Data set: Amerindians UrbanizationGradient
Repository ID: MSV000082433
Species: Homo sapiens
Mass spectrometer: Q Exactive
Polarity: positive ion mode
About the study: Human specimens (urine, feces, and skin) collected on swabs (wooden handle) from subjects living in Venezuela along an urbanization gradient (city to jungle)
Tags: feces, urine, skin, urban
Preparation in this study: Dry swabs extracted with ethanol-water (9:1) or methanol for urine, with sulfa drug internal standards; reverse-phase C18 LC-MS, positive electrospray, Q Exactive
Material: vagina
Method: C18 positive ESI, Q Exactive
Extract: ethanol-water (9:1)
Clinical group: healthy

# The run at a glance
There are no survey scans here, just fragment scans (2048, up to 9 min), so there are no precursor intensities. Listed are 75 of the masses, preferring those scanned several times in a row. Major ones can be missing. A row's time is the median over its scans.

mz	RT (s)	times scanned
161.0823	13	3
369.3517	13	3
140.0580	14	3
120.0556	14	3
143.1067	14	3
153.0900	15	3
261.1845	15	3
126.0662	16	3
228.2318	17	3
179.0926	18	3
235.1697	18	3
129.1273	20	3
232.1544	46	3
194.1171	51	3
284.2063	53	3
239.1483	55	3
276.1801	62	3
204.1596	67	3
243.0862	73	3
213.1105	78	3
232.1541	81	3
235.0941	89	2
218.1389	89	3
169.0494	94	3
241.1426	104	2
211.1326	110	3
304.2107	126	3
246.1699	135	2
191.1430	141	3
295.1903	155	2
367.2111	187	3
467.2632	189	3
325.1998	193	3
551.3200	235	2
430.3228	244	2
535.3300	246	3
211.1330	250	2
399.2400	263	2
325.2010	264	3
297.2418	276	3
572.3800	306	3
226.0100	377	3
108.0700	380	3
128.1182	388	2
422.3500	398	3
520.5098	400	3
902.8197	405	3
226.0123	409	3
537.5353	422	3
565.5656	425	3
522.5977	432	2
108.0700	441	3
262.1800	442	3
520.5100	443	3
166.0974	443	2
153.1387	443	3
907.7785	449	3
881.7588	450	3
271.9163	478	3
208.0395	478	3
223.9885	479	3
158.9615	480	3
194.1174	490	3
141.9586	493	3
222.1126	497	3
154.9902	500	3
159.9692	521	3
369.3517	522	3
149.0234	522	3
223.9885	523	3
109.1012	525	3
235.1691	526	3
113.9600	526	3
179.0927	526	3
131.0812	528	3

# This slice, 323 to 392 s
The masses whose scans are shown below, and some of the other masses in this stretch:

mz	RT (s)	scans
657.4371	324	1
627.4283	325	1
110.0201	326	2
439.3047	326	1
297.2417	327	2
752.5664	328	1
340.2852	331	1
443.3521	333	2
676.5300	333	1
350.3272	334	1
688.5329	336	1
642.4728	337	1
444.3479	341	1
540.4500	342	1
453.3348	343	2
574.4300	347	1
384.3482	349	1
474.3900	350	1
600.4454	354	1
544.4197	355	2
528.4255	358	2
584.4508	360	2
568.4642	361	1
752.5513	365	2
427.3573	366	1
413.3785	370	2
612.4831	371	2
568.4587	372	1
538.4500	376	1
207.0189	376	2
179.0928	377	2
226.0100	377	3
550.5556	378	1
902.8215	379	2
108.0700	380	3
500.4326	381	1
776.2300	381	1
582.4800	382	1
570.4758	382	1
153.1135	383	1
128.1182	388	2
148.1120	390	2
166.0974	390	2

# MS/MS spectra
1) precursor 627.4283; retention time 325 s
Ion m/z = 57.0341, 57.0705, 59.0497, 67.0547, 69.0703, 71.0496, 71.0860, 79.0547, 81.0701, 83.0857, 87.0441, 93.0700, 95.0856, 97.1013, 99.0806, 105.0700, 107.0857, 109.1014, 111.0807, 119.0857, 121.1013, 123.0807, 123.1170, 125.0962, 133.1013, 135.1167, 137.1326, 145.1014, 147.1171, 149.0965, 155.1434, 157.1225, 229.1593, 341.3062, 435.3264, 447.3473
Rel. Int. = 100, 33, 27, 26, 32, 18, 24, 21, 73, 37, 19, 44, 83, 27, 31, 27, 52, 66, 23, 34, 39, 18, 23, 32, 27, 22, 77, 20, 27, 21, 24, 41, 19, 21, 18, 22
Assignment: Ion formula probably C38H59O7+. This scan alone may not settle the call.
Fragment ions:
  447.3473 C28H47O4+
  435.3264 C30H43O2+
  341.3062 C21H41O3+
  229.1593 C16H21O+
  157.1225 C9H17O2+
  155.1434 C10H19O+
  149.0965 C10H13O+
  147.1171 C11H15+
  145.1014 C11H13+
  137.1326 C10H17+
  135.1167 C10H15+
  123.1170 C9H15+
  119.0857 C9H11+
  111.0807 C7H11O+
  109.1014 C8H13+
  107.0857 C8H11+
  105.0700 C8H9+
  99.0806 C6H11O+
  97.1013 C7H13+
  95.0856 C7H11+
  93.0700 C7H9+
  87.0441 C4H7O2+
  83.0857 C6H11+
  81.0701 C6H9+
  79.0547 C6H7+
  71.0860 C5H11+
  71.0496 C4H7O+
  69.0703 C5H9+
  67.0547 C5H7+
  59.0497 C3H7O+
  57.0705 C4H9+
  57.0341 C3H5O+

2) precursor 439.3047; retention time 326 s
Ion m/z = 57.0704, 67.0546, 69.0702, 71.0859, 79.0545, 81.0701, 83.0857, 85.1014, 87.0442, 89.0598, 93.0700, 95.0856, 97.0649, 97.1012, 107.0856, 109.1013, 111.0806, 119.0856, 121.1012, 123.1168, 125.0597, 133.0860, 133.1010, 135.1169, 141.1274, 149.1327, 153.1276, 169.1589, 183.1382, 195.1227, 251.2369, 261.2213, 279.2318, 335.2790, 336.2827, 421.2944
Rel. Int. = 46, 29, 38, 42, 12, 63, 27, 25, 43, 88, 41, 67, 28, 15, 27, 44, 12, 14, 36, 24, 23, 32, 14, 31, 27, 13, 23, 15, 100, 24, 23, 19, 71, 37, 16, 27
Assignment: Precursor ion composition C25H43O6+; no structure assigned.
Fragment ions:
  421.2944 C25H41O5+
  335.2790 C18H39O5+
  279.2318 C18H31O2+
  261.2213 C18H29O+
  251.2369 C17H31O+
  195.1227 C8H19O5+
  183.1382 C11H19O2+
  169.1589 C11H21O+
  153.1276 C10H17O+
  149.1327 C11H17+
  141.1274 C9H17O+
  135.1169 C10H15+
  125.0597 C7H9O2+
  123.1168 C9H15+
  119.0856 C9H11+
  111.0806 C7H11O+
  109.1013 C8H13+
  107.0856 C8H11+
  97.1012 C7H13+
  97.0649 C6H9O+
  95.0856 C7H11+
  93.0700 C7H9+
  87.0442 C4H7O2+
  85.1014 C6H13+
  83.0857 C6H11+
  81.0701 C6H9+
  79.0545 C6H7+
  71.0859 C5H11+
  69.0702 C5H9+
  67.0546 C5H7+
  57.0704 C4H9+

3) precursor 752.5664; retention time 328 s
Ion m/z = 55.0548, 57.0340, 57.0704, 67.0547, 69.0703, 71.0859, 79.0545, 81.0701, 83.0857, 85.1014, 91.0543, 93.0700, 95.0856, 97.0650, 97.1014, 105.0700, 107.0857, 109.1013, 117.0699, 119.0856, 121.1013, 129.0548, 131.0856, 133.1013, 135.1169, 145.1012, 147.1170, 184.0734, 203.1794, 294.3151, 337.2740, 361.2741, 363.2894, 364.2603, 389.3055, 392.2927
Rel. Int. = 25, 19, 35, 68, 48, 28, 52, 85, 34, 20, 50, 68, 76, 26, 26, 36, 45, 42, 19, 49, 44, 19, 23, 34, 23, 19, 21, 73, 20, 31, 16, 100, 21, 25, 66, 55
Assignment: Formula candidates: C43H78NO9+, score 0.72. Top candidate: [M+H]+ of C43H77NO9. Under C43H78NO9+: assigned ions: 389.3055 C25H41O3+, 363.2894 C23H39O3+, 361.2741 C23H37O3+, 337.2740 C21H37O3+, 294.3151 C20H40N+, 203.1794 C15H23+, 147.1170 C11H15+, 145.1012 C11H13+, 135.1169 C10H15+, 131.0856 C10H11+, 129.0548 C6H9O3+, 119.0856 C9H11+, 117.0699 C9H9+, 109.1013 C8H13+, 107.0857 C8H11+, 105.0700 C8H9+, 97.1014 C7H13+, 97.0650 C6H9O+, 95.0856 C7H11+, 93.0700 C7H9+, 91.0543 C7H7+, 85.1014 C6H13+, 83.0857 C6H11+, 81.0701 C6H9+, 79.0545 C6H7+, 71.0859 C5H11+, 69.0703 C5H9+, 67.0547 C5H7+, 57.0704 C4H9+, 57.0340 C3H5O+, 55.0548 C4H7+.

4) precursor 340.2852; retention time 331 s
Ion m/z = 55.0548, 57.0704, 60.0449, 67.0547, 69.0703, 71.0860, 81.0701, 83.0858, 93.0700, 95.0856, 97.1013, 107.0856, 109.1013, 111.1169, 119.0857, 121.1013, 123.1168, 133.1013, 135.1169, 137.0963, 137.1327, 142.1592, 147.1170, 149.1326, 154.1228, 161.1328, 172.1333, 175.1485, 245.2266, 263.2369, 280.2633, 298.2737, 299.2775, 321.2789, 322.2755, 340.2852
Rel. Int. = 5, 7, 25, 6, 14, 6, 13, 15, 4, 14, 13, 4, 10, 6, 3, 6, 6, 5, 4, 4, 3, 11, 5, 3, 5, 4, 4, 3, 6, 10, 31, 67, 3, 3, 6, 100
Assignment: C20H38NO3+; most likely C20H37NO3 as [M+H]+. No structure assigned.
Fragment ions:
  340.2852 C20H38NO3+ precursor
  322.2755 C20H36NO2+
  298.2737 C18H36NO2+
  280.2633 C18H34NO+
  263.2369 C18H31O+
  245.2266 C18H29+
  172.1333 C9H18NO2+
  161.1328 C12H17+
  154.1228 C9H16NO+
  149.1326 C11H17+
  147.1170 C11H15+
  142.1592 C9H20N+
  137.1327 C10H17+
  137.0963 C9H13O+
  135.1169 C10H15+
  123.1168 C9H15+
  119.0857 C9H11+
  111.1169 C8H15+
  109.1013 C8H13+
  107.0856 C8H11+
  97.1013 C7H13+
  95.0856 C7H11+
  93.0700 C7H9+
  83.0858 C6H11+
  81.0701 C6H9+
  71.0860 C5H11+
  69.0703 C5H9+
  67.0547 C5H7+
  60.0449 C2H6NO+
  57.0704 C4H9+
  55.0548 C4H7+

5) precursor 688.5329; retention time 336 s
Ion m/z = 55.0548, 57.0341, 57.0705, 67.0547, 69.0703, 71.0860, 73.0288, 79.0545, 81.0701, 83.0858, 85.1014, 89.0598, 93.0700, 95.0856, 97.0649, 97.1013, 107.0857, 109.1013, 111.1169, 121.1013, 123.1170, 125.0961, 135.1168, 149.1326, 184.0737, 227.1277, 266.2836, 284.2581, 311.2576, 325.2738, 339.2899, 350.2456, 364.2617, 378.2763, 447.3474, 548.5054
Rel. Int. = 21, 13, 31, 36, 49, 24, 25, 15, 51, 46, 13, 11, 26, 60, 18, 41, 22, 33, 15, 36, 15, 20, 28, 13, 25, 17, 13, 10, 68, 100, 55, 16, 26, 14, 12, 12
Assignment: The ion is C38H75NO7P+.
Fragment ions:
  548.5054 C35H66NO3+
  378.2763 C19H41NO4P+
  364.2617 C18H39NO4P+
  350.2456 C17H37NO4P+
  339.2899 C21H39O3+
  325.2738 C20H37O3+
  311.2576 C19H35O3+
  284.2581 C17H34NO2+
  266.2836 C18H36N+
  227.1277 C12H19O4+
  184.0737 C5H15NO4P+
  149.1326 C11H17+
  135.1168 C10H15+
  123.1170 C9H15+
  111.1169 C8H15+
  109.1013 C8H13+
  107.0857 C8H11+
  97.1013 C7H13+
  97.0649 C6H9O+
  95.0856 C7H11+
  93.0700 C7H9+
  85.1014 C6H13+
  83.0858 C6H11+
  81.0701 C6H9+
  79.0545 C6H7+
  73.0288 C3H5O2+
  71.0860 C5H11+
  69.0703 C5H9+
  67.0547 C5H7+
  57.0705 C4H9+
  57.0341 C3H5O+
  55.0548 C4H7+

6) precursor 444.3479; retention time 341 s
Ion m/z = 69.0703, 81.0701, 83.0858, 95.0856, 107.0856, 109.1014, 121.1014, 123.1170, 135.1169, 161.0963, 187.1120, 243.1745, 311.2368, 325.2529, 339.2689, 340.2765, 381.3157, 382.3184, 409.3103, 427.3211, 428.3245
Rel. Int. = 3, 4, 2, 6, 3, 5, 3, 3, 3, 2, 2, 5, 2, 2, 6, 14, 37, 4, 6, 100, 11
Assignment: Ion formula probably C28H46NO3+. Another ion of the same compound would help confirm this.
Fragment ions:
  427.3211 C28H43O3+
  409.3103 C28H41O2+
  381.3157 C27H41O+
  340.2765 C24H36O+•
  339.2689 C24H35O+
  243.1745 C17H23O+
  109.1014 C8H13+
  95.0856 C7H11+
  81.0701 C6H9+

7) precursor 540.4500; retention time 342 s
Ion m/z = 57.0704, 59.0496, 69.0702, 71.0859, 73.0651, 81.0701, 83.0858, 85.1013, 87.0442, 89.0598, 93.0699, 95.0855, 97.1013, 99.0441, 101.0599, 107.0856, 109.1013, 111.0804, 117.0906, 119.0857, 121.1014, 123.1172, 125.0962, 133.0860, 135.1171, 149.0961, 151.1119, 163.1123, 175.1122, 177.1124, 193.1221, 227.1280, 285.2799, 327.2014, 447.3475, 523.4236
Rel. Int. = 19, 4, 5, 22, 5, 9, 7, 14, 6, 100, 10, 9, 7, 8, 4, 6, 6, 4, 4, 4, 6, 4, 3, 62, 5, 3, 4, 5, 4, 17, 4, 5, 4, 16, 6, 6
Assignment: C28H62NO8+; most likely C28H58O8 as [M+NH4]+. No structure assigned. Likely class: Organooxygen compounds.
Chance of each structure for C28H58O8 [M+NH4]+:
  CCCCCCCCCCCCCCOCCOCCOCCOCCOCCOCCOCCO 0.53
  other 0.47
Fragment ions:
  523.4236 C28H59O8+
  327.2014 C14H31O8+
  227.1280 C12H19O4+
  193.1221 C12H17O2+
  163.1123 C11H15O+
  135.1171 C10H15+
  117.0906 C6H13O2+
  109.1013 C8H13+
  107.0856 C8H11+
  101.0599 C5H9O2+
  99.0441 C5H7O2+
  97.1013 C7H13+
  95.0855 C7H11+
  93.0699 C7H9+
  87.0442 C4H7O2+
  85.1013 C6H13+
  83.0858 C6H11+
  81.0701 C6H9+
  73.0651 C4H9O+
  71.0859 C5H11+
  69.0702 C5H9+
  57.0704 C4H9+

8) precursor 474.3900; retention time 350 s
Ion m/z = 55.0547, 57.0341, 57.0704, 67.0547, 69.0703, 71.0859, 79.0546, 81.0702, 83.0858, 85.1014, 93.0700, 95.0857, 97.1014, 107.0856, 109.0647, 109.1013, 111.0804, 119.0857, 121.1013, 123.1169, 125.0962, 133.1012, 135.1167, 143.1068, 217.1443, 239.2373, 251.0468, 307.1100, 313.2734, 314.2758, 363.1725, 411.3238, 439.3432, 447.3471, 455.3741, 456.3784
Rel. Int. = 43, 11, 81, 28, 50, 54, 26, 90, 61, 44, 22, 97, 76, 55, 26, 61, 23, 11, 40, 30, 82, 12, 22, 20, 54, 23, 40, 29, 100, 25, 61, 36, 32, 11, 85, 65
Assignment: Neutral losses: H2O to 456.3784. Formula candidates: C25H52N3O5+, score 0.86. Top candidate: [M+H]+ of C25H51N3O5. Under C25H52N3O5+: peaks explained: 456.3784 C25H50N3O4+, 411.3238 C23H43N2O4+, 313.2734 C19H37O3+, 239.2373 C16H31O+, 217.1443 C11H21O4+, 143.1068 C8H15O2+, 135.1167 C10H15+, 123.1169 C9H15+, 119.0857 C9H11+, 111.0804 C7H11O+, 109.1013 C8H13+, 109.0647 C7H9O+, 107.0856 C8H11+, 97.1014 C7H13+, 95.0857 C7H11+, 93.0700 C7H9+, 85.1014 C6H13+, 83.0858 C6H11+, 81.0702 C6H9+, 79.0546 C6H7+, 71.0859 C5H11+, 69.0703 C5H9+, 67.0547 C5H7+, 57.0704 C4H9+, 57.0341 C3H5O+, 55.0547 C4H7+.

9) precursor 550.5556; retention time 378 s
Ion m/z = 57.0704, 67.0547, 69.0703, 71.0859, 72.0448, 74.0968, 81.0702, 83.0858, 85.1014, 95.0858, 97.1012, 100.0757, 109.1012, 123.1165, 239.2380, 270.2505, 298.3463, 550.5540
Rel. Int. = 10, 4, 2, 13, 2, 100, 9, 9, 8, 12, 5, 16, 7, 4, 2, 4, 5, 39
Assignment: The ion is C36H72NO2+.
Fragment ions:
  550.5540 C36H72NO2+ precursor
  298.3463 C20H44N+
  109.1012 C8H13+
  100.0757 C5H10NO+
  97.1012 C7H13+
  95.0858 C7H11+
  85.1014 C6H13+
  83.0858 C6H11+
  81.0702 C6H9+
  74.0968 C4H12N+
  71.0859 C5H11+
  67.0547 C5H7+
  57.0704 C4H9+

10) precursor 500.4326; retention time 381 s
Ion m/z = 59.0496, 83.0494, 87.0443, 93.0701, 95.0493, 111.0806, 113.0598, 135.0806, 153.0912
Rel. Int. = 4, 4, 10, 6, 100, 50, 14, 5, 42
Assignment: Formula candidates: C29H58NO5+, score 0.74. Under C29H58NO5+: assigned ions: 153.0912 C9H13O2+, 113.0598 C6H9O2+, 111.0806 C7H11O+, 95.0493 C6H7O+, 93.0701 C7H9+, 87.0443 C4H7O2+, 83.0494 C5H7O+.

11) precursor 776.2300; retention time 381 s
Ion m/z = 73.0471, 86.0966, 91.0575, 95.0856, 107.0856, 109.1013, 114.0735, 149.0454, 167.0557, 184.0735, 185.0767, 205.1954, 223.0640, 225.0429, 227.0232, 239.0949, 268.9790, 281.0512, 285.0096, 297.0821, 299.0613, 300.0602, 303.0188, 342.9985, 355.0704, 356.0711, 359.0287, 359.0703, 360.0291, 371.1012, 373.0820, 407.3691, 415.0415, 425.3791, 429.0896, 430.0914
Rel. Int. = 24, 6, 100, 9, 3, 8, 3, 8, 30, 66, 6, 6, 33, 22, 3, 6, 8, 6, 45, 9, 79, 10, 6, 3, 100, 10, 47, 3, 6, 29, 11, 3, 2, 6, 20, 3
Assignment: Likely siloxane background ion.

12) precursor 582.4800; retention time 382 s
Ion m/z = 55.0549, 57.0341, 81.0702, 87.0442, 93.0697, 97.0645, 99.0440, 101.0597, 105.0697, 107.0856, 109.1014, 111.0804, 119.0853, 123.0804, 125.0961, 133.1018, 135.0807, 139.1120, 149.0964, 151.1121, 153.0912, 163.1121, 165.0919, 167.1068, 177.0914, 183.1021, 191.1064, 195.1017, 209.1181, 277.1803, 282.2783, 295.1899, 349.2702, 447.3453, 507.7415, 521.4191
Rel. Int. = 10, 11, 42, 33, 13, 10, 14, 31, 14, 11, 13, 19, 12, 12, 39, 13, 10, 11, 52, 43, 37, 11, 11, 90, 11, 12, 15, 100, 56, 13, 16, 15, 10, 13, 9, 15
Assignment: Low-mass fragments fit 165.0919 C10H13O2+, 163.1121 C11H15O+, 151.1121 C10H15O+, 149.0964 C10H13O+, 139.1120 C9H15O+, 119.0853 C9H11+, 109.1014 C8H13+, 107.0856 C8H11+, 105.0697 C8H9+, 93.0697 C7H9+, 87.0442 C4H7O2+, 81.0702 C6H9+, 57.0341 C3H5O+, 55.0549 C4H7+.

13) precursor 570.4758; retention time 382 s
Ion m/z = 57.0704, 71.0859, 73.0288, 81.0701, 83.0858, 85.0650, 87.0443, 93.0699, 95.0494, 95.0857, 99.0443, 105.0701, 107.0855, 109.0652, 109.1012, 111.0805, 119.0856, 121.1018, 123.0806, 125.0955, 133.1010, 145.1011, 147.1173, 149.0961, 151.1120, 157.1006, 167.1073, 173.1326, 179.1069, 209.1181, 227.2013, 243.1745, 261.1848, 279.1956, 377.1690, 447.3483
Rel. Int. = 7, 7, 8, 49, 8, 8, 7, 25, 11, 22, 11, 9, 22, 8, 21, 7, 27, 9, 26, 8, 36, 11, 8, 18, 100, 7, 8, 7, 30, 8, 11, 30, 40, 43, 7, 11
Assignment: Ion formula probably C33H64NO6+.
Fragment ions:
  279.1956 C17H27O3+
  261.1848 C17H25O2+
  243.1745 C17H23O+
  227.2013 C14H27O2+
  209.1181 C12H17O3+
  179.1069 C11H15O2+
  173.1326 C13H17+
  167.1073 C10H15O2+
  157.1006 C12H13+
  151.1120 C10H15O+
  149.0961 C10H13O+
  147.1173 C11H15+
  145.1011 C11H13+
  119.0856 C9H11+
  111.0805 C7H11O+
  109.1012 C8H13+
  109.0652 C7H9O+
  107.0855 C8H11+
  105.0701 C8H9+
  99.0443 C5H7O2+
  95.0857 C7H11+
  95.0494 C6H7O+
  93.0699 C7H9+
  87.0443 C4H7O2+
  85.0650 C5H9O+
  83.0858 C6H11+
  81.0701 C6H9+
  73.0288 C3H5O2+
  71.0859 C5H11+
  57.0704 C4H9+

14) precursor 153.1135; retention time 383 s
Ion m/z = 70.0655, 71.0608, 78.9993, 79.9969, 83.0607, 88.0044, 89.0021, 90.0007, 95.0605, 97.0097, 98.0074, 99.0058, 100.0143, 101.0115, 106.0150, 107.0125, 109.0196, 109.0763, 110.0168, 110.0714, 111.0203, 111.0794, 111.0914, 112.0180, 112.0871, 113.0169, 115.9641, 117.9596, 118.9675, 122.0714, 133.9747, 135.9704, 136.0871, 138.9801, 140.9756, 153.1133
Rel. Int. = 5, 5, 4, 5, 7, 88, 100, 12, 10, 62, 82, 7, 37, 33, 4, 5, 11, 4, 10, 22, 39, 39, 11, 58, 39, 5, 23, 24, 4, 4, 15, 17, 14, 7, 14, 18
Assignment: Ion formula probably C7H13N4+. Some main peaks are unassigned, so the spectrum may be mixed.

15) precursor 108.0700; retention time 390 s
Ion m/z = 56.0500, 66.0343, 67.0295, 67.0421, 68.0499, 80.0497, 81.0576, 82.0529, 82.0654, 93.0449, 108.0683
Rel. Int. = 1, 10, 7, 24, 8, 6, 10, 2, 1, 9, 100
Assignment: Low-mass fragments fit 93.0449 C5H5N2+, 80.0497 C5H6N+, 68.0499 C4H6N+, 67.0295 C3H3N2+, 66.0343 C4H4N+.

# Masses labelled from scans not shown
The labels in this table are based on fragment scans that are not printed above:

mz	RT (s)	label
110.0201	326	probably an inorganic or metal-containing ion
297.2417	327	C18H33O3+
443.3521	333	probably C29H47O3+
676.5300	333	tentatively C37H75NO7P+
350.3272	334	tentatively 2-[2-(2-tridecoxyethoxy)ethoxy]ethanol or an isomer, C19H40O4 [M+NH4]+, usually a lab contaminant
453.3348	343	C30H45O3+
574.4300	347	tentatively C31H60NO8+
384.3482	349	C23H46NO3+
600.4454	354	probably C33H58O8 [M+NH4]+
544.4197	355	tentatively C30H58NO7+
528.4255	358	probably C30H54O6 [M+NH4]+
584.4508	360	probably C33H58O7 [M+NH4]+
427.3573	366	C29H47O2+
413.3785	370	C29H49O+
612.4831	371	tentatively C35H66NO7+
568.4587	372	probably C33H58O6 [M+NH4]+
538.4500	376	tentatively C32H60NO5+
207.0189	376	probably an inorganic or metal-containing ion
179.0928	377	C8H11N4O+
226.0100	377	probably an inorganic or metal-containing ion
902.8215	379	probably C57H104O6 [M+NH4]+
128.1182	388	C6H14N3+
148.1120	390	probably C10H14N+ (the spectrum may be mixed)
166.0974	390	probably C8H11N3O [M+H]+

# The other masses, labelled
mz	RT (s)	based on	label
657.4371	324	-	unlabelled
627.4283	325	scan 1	tentatively C38H59O7+
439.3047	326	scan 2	C25H43O6+
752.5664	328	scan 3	unlabelled
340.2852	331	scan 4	probably C20H37NO3 [M+H]+
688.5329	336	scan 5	C38H75NO7P+
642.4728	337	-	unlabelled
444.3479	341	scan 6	tentatively C28H46NO3+
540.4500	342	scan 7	probably C28H58O8 [M+NH4]+
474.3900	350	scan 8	unlabelled
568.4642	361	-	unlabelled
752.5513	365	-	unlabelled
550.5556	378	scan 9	C36H72NO2+
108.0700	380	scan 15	unlabelled
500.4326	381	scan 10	unlabelled
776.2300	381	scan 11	probably a siloxane background ion
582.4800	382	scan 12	unlabelled
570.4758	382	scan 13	tentatively C33H64NO6+
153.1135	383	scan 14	tentatively C7H13N4+ (the spectrum may be mixed)